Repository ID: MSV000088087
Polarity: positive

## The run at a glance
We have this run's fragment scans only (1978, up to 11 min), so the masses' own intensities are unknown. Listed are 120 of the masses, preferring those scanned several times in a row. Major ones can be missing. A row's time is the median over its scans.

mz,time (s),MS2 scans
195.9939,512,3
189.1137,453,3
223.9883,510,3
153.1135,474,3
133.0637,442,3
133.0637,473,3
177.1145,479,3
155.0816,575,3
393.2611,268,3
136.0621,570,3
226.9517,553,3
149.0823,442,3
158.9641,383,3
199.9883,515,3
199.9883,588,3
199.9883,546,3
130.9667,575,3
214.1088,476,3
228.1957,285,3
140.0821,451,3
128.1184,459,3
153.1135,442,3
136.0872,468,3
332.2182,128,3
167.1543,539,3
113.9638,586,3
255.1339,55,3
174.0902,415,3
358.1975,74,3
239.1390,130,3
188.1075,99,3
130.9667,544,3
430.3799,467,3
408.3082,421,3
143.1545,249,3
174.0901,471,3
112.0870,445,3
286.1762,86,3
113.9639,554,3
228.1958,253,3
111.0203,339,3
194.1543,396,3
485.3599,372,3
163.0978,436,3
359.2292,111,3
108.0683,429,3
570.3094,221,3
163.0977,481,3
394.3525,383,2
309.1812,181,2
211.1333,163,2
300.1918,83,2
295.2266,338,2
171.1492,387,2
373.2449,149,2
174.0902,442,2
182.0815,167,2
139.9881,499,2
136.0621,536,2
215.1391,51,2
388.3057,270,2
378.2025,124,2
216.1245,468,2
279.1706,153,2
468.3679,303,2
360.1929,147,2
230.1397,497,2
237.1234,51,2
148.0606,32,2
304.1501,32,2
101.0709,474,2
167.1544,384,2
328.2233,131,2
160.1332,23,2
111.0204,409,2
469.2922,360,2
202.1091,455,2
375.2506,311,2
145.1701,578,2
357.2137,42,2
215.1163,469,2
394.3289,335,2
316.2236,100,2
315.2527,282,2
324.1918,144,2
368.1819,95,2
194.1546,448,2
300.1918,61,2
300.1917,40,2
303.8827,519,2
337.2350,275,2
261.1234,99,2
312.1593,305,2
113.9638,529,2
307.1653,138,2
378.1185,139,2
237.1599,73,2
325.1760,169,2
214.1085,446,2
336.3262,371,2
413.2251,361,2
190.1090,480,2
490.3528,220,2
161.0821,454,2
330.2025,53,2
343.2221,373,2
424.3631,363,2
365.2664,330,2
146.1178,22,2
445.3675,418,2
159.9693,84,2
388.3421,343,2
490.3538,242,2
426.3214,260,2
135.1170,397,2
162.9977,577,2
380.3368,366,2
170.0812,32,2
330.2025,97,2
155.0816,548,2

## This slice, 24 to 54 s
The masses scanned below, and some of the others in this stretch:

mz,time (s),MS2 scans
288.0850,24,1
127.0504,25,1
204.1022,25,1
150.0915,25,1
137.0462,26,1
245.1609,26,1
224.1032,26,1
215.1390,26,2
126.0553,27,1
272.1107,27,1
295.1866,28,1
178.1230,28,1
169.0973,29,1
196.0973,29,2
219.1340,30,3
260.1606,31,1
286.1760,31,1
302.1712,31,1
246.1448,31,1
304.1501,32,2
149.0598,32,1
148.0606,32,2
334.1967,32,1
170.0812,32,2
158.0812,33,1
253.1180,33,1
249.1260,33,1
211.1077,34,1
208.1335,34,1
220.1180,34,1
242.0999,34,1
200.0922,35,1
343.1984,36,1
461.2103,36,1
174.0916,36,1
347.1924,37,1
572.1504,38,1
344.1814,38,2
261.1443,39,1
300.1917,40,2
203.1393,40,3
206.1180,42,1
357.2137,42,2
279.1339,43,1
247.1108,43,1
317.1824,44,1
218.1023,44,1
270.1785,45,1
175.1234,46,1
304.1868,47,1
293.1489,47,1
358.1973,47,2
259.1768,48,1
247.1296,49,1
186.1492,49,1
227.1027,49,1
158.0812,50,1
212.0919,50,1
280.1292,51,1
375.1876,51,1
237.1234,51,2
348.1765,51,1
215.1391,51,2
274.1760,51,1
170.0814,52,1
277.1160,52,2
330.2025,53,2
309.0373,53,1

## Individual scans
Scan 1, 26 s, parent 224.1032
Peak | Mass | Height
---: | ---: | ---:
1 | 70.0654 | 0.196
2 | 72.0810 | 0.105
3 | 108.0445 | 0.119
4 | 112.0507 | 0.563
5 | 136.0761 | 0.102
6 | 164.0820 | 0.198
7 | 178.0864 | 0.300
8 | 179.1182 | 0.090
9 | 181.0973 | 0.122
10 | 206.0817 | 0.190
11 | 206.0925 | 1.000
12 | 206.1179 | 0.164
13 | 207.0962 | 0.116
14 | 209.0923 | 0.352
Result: Neutral losses: H2O to 206.0925, HNCO to 181.0973, C2H4O2 to 164.0820. Composition C10H14N3O3+; not identified further. A better scan would help confirm this. Estimated probability 0.95.

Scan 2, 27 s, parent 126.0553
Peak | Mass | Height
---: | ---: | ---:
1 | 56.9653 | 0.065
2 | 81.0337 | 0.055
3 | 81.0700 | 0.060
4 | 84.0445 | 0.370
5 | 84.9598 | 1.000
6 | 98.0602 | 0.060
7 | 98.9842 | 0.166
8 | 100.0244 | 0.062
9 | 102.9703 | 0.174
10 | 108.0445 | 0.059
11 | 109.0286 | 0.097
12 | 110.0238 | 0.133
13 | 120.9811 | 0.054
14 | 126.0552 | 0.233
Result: Neutral losses: C2H2O to 84.0445. Fragment formulas: 110.0238 C5H4NO2+, 109.0286 C6H5O2+, 84.0445 C4H6NO+. Ion formula probably C6H8NO2+. May be an in-source fragment. Much of the strong signal is not assigned to this ion.

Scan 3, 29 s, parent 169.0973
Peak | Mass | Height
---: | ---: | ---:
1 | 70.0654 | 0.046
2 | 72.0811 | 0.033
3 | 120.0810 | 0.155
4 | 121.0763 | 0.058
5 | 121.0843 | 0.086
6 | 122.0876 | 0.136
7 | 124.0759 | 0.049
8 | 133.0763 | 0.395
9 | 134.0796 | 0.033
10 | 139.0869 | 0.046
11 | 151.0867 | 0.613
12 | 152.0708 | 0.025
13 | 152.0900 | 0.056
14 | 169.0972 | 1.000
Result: Fragment formulas: 151.0867 C8H11N2O+, 133.0763 C8H9N2+. Composition C8H13N2O2+; not identified further. Estimated probability 1.00.

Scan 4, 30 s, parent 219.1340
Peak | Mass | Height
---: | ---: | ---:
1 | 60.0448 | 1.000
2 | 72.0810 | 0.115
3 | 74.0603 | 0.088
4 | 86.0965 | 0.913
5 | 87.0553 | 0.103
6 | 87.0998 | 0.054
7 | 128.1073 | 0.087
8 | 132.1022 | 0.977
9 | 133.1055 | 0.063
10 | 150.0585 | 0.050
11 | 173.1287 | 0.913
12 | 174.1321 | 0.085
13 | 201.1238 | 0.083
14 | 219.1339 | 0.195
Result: [M+H]+, C9H18N2O4, NC(CO)C(=O)NC(CC(C)C)C(=O)O, Serylleucine [level 2] Ambiguous: Ser-Ile (CCC(C)C(NC(=O)C(N)CO)C(=O)O) fits too.

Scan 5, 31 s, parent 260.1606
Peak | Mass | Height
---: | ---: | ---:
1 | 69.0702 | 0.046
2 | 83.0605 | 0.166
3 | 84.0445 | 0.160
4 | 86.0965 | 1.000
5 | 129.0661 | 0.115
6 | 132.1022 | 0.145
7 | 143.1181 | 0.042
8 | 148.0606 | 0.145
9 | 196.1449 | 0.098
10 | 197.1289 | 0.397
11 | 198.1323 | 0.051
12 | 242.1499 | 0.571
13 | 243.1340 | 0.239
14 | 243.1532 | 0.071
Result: Likely formula C11H21N3O4 ([M+H]+, ion C11H22N3O4+). Estimated probability 0.99.
Candidates for C11H21N3O4 [M+H]+, with the chance of each: Gln-Ile, CCC(C)C(NC(=O)C(N)CCC(N)=O)C(=O)O (0.10) | Gln-Leu, CC(C)CC(NC(=O)C(N)CCC(N)=O)C(=O)O (0.06) | not listed (0.84)

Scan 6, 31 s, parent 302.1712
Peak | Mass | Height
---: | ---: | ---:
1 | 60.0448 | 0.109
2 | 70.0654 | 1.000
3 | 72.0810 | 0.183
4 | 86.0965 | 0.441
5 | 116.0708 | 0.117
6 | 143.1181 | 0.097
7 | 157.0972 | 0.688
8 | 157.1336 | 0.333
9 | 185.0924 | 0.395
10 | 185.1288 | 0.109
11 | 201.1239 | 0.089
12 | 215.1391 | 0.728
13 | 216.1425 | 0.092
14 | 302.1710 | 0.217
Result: Likely formula C13H23N3O5 ([M+H]+, ion C13H24N3O5+). Estimated probability 0.98.
Candidates for C13H23N3O5 [M+H]+, with the chance of each: Ser-Pro-Val, CC(C)C(NC(=O)C1CCCN1C(=O)C(N)CO)C(=O)O (0.09) | Pro-Ser-Val, CC(C)C(NC(=O)C(CO)NC(=O)C1CCCN1)C(=O)O (0.05) | not listed (0.86)

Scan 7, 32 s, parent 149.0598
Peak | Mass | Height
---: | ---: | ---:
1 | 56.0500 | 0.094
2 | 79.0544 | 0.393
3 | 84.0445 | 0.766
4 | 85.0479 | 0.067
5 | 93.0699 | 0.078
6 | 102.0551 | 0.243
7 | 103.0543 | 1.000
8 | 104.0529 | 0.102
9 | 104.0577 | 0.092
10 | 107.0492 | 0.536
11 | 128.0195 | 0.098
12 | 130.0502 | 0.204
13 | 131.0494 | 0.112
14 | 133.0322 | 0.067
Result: Composition C9H9O2+; not identified further. May be an in-source fragment. Estimated probability 1.00.

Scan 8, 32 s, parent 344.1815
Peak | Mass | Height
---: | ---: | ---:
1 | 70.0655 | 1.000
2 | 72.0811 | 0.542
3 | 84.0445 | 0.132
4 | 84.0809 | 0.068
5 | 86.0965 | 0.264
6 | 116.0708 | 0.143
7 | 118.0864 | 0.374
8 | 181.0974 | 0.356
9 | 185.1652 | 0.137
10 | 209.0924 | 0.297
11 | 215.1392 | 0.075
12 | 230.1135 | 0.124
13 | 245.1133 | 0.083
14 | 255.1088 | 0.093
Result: Fragment formulas: 118.0864 C5H12NO2+, 72.0811 C4H10N+, 70.0655 C4H8N+. Likely formula C15H25N3O6 ([M+H]+, ion C15H26N3O6+). Estimated probability 0.95.
Candidates for C15H25N3O6 [M+H]+, with the chance of each: Glu-Pro-Val, CC(C)C(NC(=O)C1CCCN1C(=O)C(N)CCC(=O)O)C(=O)O (0.25) | Glu-Val-Pro, CC(C)C(NC(=O)C(N)CCC(=O)O)C(=O)N1CCCC1C(=O)O (0.12) | not listed (0.63)

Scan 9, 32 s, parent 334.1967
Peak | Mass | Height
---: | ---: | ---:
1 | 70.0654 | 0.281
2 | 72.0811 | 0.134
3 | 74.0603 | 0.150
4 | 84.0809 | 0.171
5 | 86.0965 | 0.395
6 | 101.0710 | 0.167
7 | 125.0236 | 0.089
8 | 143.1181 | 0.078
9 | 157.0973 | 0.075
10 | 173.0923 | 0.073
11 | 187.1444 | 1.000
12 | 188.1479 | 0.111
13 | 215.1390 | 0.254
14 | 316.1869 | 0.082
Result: [M+H]+ of C14H27N3O6; a weak lead is Leu-Thr-Thr, CC(C)CC(N)C(=O)NC(C(=O)NC(C(=O)O)C(C)O)C(C)O or something close to it. Estimated probability 0.51.
Candidates for C14H27N3O6 [M+H]+, with the chance of each: Leu-Thr-Thr, CC(C)CC(N)C(=O)NC(C(=O)NC(C(=O)O)C(C)O)C(C)O (0.28) | Ile-Thr-Thr, CCC(C)C(N)C(=O)NC(C(=O)NC(C(=O)O)C(C)O)C(C)O (0.08) | not listed (0.64)

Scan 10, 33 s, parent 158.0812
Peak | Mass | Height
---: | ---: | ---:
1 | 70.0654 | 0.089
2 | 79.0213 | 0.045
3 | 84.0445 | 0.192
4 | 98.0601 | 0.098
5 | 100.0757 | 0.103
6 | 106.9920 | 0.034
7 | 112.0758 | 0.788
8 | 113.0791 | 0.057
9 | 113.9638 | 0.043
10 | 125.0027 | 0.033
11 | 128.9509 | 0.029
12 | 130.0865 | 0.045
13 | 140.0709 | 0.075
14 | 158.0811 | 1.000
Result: Likely formula C7H11NO3 ([M+H]+, ion C7H12NO3+). Estimated probability 0.86.
Candidates for C7H11NO3 [M+H]+, with the chance of each: 1-ethyl-5-oxopyrrolidine-2-carboxylic acid, CCN1C(=O)CCC1C(=O)O (0.16) | N-acetylproline, CC(=O)N1CCCC1C(=O)O (0.03) | not listed (0.81)

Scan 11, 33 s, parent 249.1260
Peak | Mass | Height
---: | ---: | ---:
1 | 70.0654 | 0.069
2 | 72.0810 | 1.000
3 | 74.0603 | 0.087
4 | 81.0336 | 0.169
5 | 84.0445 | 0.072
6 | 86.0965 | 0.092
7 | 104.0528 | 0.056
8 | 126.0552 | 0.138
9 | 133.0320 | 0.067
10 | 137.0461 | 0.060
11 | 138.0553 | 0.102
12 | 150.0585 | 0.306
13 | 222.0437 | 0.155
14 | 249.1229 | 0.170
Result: Fragment formulas: 150.0585 C5H12NO2S+, 138.0553 C7H8NO2+, 126.0552 C6H8NO2+, 86.0965 C5H12N+, 81.0336 C5H5O+, 72.0810 C4H10N+. Likely formula C10H20N2O3S ([M+H]+, ion C10H21N2O3S+). Estimated probability 0.88.
Candidates for C10H20N2O3S [M+H]+, with the chance of each: CSCCC(NC(=O)C(N)C(C)C)C(=O)O (0.20) | not listed (0.80)

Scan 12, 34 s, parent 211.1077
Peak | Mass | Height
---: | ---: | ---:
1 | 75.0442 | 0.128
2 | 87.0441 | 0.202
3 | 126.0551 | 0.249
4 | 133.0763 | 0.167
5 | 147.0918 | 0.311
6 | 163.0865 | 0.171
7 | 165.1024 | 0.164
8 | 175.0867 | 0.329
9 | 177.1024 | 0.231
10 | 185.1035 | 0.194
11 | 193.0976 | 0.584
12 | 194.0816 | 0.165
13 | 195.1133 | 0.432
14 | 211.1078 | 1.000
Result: Likely formula C10H14N2O3 ([M+H]+, ion C10H15N2O3+). Estimated probability 0.77.

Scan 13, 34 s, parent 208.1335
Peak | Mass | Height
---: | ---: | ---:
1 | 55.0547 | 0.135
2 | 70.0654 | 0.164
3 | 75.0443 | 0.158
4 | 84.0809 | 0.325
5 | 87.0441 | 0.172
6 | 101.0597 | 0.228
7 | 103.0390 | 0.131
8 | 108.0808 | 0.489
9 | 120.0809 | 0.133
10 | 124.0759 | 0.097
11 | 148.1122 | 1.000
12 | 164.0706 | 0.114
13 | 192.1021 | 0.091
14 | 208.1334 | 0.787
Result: Composition C12H18NO2+; not identified further. Estimated probability 0.93.

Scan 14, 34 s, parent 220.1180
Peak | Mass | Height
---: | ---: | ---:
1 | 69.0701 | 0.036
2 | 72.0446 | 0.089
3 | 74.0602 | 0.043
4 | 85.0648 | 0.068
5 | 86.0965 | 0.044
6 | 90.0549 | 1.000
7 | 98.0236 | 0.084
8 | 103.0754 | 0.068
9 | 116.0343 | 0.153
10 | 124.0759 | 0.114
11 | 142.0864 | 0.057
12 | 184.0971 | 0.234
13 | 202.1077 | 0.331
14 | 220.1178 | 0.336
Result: [M+H]+ of pantothenic acid (C9H17NO5); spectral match. CC(C)(CO)C(O)C(=O)NCCC(=O)O

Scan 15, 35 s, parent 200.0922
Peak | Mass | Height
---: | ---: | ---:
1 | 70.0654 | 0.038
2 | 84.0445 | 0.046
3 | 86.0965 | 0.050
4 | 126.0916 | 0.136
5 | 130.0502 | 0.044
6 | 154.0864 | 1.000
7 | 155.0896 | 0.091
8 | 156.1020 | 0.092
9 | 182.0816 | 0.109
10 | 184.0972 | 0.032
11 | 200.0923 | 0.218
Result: Assigned ions: 182.0816 C9H12NO3+, 156.1020 C8H14NO2+, 154.0864 C8H12NO2+, 126.0916 C7H12NO+. Ion formula probably C9H14NO4+. Estimated probability 0.89.

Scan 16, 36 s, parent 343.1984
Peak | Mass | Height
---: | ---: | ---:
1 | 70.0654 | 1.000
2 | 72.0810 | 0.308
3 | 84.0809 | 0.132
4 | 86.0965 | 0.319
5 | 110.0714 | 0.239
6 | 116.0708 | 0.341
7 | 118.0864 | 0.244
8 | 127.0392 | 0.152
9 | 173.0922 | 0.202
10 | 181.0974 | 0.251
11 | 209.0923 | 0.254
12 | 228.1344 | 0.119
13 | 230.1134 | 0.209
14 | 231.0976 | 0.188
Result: Fragment formulas: 116.0708 C5H10NO2+, 86.0965 C5H12N+, 70.0654 C4H8N+. [M+H]+ of C15H26N4O5; a weak lead is Leu-Asn-Pro, CC(C)CC(N)C(=O)NC(CC(N)=O)C(=O)N1CCCC1C(=O)O or something close to it. Estimated probability 0.51.
Candidates for C15H26N4O5 [M+H]+, with the chance of each: Leu-Asn-Pro, CC(C)CC(N)C(=O)NC(CC(N)=O)C(=O)N1CCCC1C(=O)O (0.38) | Ile-Asn-Pro, CCC(C)C(N)C(=O)NC(CC(N)=O)C(=O)N1CCCC1C(=O)O (0.07) | not listed (0.55)

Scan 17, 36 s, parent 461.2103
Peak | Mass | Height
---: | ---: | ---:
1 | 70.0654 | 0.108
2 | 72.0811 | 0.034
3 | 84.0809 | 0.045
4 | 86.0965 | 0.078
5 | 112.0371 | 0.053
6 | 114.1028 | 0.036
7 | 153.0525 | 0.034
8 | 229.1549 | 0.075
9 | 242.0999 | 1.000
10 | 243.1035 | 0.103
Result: Comes out with scan 14, and together they fit one molecule, C9H17NO5, as [M+H]+ there and [2M+Na]+ here. That would make the ion C18H34N2NaO10+.

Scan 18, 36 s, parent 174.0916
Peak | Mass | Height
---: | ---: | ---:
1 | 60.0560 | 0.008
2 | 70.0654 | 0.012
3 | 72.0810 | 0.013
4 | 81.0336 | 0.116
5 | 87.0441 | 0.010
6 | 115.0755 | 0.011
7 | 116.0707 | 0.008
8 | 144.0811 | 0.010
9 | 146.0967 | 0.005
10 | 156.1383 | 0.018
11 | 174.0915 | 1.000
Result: Composition C11H12NO+; not identified further. Estimated probability 0.93.

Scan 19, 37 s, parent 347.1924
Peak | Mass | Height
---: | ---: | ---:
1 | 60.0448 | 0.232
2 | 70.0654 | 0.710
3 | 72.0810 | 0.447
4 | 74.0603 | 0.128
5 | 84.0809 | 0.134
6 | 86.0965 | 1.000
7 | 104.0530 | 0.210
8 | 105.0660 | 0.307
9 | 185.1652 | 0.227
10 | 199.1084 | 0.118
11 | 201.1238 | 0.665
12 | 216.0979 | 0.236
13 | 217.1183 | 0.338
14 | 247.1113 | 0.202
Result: Fragments: 86.0965 C5H12N+, 70.0654 C4H8N+. Likely formula C14H26N4O6 ([M+H]+, ion C14H27N4O6+). Estimated probability 0.97.

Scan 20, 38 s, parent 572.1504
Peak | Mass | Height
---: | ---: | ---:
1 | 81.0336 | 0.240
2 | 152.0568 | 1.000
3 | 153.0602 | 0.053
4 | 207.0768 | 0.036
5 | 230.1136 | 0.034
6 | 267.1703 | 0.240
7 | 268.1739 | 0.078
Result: Likely formula C20H26N7O11P ([M+H]+, ion C20H27N7O11P+). Estimated probability 0.94. Likely class: Pyrimidine nucleotides.
Candidates for C20H26N7O11P [M+H]+, with the chance of each: Cc1cn(C2CC(OP(=O)(O)OCC3OC(n4cnc5c(=O)[nH]c(N)nc54)CC3O)C(CO)O2)c(=O)[nH]c1=O (0.14) | Cc1cn(C2CC(O)C(COP(=O)(O)OC3CC(n4cnc5c(=O)[nH]c(N)nc54)OC3CO)O2)c(=O)[nH]c1=O (0.12) | not listed (0.74)

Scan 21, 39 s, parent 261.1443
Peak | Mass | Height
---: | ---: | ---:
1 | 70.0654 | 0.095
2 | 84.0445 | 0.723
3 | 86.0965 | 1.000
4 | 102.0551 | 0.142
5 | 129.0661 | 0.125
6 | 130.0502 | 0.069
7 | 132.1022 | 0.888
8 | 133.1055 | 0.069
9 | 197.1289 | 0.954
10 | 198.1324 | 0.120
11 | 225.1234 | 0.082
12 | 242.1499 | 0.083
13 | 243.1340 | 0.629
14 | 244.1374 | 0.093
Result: Likely formula C11H20N2O5 ([M+H]+, ion C11H21N2O5+). Estimated probability 0.98. Likely class: Carboxylic acids and derivatives.
Candidates for C11H20N2O5 [M+H]+, with the chance of each: glutamylisoleucine, CCC(C)C(NC(=O)C(N)CCC(=O)O)C(=O)O (0.43) | Glu-Leu, CC(C)CC(NC(=O)C(N)CCC(=O)O)C(=O)O (0.03) | gamma-Glu-Ile, CCC(C)C(NC(=O)CCC(N)C(=O)O)C(=O)O (0.03) | not listed (0.51)

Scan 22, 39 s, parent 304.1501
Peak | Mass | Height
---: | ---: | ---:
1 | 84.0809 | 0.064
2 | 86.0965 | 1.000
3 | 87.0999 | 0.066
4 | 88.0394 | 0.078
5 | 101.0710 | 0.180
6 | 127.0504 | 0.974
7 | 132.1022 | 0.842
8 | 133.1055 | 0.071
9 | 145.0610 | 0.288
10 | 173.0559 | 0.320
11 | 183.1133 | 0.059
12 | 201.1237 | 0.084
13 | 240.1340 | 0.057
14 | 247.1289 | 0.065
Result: Assigned ions: 132.1022 C6H14NO2+, 127.0504 C5H7N2O2+, 86.0965 C5H12N+. Likely formula C12H21N3O6 ([M+H]+, ion C12H22N3O6+). Estimated probability 0.98.
Candidates for C12H21N3O6 [M+H]+, with the chance of each: Gly-Asp-Leu, CC(C)CC(NC(=O)C(CC(=O)O)NC(=O)CN)C(=O)O (0.11) | Gly-Asp-Ile, CCC(C)C(NC(=O)C(CC(=O)O)NC(=O)CN)C(=O)O (0.11) | not listed (0.78)

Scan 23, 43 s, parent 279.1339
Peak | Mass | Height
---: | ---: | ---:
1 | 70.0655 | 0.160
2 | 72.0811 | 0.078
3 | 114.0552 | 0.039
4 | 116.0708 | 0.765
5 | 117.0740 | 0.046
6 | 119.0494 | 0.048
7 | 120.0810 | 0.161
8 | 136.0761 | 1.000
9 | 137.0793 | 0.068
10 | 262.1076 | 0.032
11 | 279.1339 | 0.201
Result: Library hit: tyrosyl-proline; C14H18N2O4; [M+H]+; NC(Cc1ccc(O)cc1)C(=O)N1CCCC1C(=O)O.

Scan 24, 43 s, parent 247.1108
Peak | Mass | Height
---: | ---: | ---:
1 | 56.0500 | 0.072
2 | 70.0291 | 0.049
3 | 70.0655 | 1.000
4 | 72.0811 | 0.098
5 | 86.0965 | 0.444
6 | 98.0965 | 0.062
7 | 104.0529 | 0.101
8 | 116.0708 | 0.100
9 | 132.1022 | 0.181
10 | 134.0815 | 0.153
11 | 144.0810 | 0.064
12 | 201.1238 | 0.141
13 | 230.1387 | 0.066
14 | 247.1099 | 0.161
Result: [M+H]+ of C10H18N2O3S; probably Methionylproline, CSCCC(N)C(=O)N1CCCC1C(=O)O or a near isomer. Estimated probability 0.70. Likely class: Carboxylic acids and derivatives. A better scan would help confirm this.

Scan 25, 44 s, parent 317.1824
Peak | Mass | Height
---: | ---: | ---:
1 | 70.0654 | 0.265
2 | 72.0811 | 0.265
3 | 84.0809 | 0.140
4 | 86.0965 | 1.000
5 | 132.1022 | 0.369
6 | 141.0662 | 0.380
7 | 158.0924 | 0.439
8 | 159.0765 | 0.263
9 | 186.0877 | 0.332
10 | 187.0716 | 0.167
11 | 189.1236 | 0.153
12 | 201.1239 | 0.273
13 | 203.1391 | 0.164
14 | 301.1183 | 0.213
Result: Likely formula C13H24N4O5 ([M+H]+, ion C13H25N4O5+). Estimated probability 0.98. Likely class: Polypeptides.
Candidates for C13H24N4O5 [M+H]+, with the chance of each: Asn-Ala-Ile, CCC(C)C(NC(=O)C(C)NC(=O)C(N)CC(N)=O)C(=O)O (0.11) | Asn-Ala-Leu, CC(C)CC(NC(=O)C(C)NC(=O)C(N)CC(N)=O)C(=O)O (0.11) | not listed (0.78)

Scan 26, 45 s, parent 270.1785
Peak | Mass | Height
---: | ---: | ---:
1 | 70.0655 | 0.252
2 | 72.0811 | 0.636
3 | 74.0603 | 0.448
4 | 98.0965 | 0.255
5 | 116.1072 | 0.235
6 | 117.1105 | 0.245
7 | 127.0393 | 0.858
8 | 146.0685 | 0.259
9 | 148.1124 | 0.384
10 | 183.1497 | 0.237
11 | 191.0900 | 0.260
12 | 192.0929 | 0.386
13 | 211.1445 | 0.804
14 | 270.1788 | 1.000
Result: Small ions: 116.1072 C6H14NO+, 98.0965 C6H12N+, 74.0603 C3H8NO+, 72.0811 C4H10N+, 70.0655 C4H8N+. Commonly read as 70.0655 (proline immonium), though other structures fit. No confident formula. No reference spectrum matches.

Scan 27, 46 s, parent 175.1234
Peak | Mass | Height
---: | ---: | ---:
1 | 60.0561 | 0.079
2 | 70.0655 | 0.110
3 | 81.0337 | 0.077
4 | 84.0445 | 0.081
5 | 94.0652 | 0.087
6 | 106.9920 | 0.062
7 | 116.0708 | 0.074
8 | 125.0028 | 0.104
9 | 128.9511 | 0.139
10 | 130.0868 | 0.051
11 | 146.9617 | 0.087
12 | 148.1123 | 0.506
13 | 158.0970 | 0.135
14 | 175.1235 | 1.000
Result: Composition C11H15N2+; not identified further. May be an in-source fragment. Estimated probability 0.96.

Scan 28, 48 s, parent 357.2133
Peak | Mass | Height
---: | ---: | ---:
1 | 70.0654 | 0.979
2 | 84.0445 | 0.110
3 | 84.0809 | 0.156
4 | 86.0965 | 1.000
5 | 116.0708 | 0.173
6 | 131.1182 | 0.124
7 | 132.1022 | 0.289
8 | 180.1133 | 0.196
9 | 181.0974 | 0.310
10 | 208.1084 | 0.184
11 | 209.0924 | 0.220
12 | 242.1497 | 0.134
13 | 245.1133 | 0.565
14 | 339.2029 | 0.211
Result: Likely formula C16H28N4O5 ([M+H]+, ion C16H29N4O5+). Estimated probability 0.99.

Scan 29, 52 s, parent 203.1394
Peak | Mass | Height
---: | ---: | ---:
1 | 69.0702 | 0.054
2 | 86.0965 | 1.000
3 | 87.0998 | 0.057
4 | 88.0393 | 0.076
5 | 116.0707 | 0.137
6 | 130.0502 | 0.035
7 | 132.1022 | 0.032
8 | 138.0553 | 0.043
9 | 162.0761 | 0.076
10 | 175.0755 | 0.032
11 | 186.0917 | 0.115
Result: Likely formula C9H18N2O3 ([M+H]+, ion C9H19N2O3+). Estimated probability 0.92.
Candidates for C9H18N2O3 [M+H]+, with the chance of each: Ala-Ile, CCC(C)C(NC(=O)C(C)N)C(=O)O (0.11) | Ala-Leu, CC(C)CC(NC(=O)C(C)N)C(=O)O (0.04) | not listed (0.85)

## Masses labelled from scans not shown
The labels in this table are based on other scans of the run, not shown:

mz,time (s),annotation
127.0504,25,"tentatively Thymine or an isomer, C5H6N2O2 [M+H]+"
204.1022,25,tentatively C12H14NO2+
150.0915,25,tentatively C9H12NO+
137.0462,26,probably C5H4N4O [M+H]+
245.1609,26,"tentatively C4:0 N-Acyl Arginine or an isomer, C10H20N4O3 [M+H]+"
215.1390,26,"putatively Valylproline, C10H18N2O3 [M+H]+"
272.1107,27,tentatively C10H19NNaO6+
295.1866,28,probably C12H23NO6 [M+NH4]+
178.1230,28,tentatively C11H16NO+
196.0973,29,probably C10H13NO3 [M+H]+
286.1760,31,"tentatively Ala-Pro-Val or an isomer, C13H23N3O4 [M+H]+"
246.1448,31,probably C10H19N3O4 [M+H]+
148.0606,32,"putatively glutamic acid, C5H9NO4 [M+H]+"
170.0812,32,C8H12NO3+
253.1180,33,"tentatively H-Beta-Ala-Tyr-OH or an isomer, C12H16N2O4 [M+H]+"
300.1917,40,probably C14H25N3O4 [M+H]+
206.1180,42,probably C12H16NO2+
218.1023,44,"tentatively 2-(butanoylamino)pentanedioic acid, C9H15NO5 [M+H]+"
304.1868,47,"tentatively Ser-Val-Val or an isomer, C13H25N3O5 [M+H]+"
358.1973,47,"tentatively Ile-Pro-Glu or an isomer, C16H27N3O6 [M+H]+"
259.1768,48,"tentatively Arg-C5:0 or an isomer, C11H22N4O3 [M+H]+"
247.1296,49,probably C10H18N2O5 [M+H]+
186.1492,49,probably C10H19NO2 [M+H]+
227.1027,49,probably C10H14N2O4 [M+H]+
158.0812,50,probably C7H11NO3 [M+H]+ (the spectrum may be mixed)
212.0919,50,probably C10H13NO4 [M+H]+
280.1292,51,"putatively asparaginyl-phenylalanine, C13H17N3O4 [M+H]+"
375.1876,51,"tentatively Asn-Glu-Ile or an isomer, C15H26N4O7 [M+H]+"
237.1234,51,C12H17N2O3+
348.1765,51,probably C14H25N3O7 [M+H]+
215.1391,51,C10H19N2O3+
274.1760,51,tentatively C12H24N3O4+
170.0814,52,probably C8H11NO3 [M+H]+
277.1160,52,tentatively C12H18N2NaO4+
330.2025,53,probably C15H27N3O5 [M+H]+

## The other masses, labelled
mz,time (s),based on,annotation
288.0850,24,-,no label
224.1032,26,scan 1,probably C10H14N3O3+
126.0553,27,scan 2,tentatively C6H8NO2+ (the spectrum may be mixed)
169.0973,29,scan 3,C8H13N2O2+
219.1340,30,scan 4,"putatively Serylleucine or an isomer, C9H18N2O4 [M+H]+"
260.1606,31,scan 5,probably C11H21N3O4 [M+H]+
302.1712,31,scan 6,probably C13H23N3O5 [M+H]+
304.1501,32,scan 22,probably C12H21N3O6 [M+H]+
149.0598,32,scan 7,C9H9O2+
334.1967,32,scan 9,"tentatively Leu-Thr-Thr or an isomer, C14H27N3O6 [M+H]+"
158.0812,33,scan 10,probably C7H11NO3 [M+H]+
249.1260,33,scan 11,probably C10H20N2O3S [M+H]+
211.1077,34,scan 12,probably C10H14N2O3 [M+H]+
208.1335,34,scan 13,C12H18NO2+
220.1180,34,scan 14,"putatively pantothenic acid, C9H17NO5 [M+H]+"
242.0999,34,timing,probably [M+Na]+ of the molecule that gives 220.1180 (putatively pantothenic acid)
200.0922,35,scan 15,tentatively C9H14NO4+
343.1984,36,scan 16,"tentatively Leu-Asn-Pro or an isomer, C15H26N4O5 [M+H]+"
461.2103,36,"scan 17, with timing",probably [2M+Na]+ of the molecule that gives 220.1180 (putatively pantothenic acid)
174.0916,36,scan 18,C11H12NO+
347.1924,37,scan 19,probably C14H26N4O6 [M+H]+
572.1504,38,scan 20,probably C20H26N7O11P [M+H]+
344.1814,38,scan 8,probably C15H25N3O6 [M+H]+
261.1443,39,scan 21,probably C11H20N2O5 [M+H]+
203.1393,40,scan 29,probably C9H18N2O3 [M+H]+
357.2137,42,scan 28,probably C16H28N4O5 [M+H]+
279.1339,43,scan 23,"putatively tyrosyl-proline, C14H18N2O4 [M+H]+"
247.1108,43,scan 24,"likely Methionylproline or an isomer, C10H18N2O3S [M+H]+"
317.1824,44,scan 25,probably C13H24N4O5 [M+H]+
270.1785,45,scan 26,no label
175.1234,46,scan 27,probably C11H15N2+
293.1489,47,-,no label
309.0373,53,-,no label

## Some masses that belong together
- At 34 s, 3 masses probably come from one molecule, putatively pantothenic acid (C9H17NO5): 220.1180 [M+H]+, 242.0999 [M+Na]+ and 461.2103 [2M+Na]+.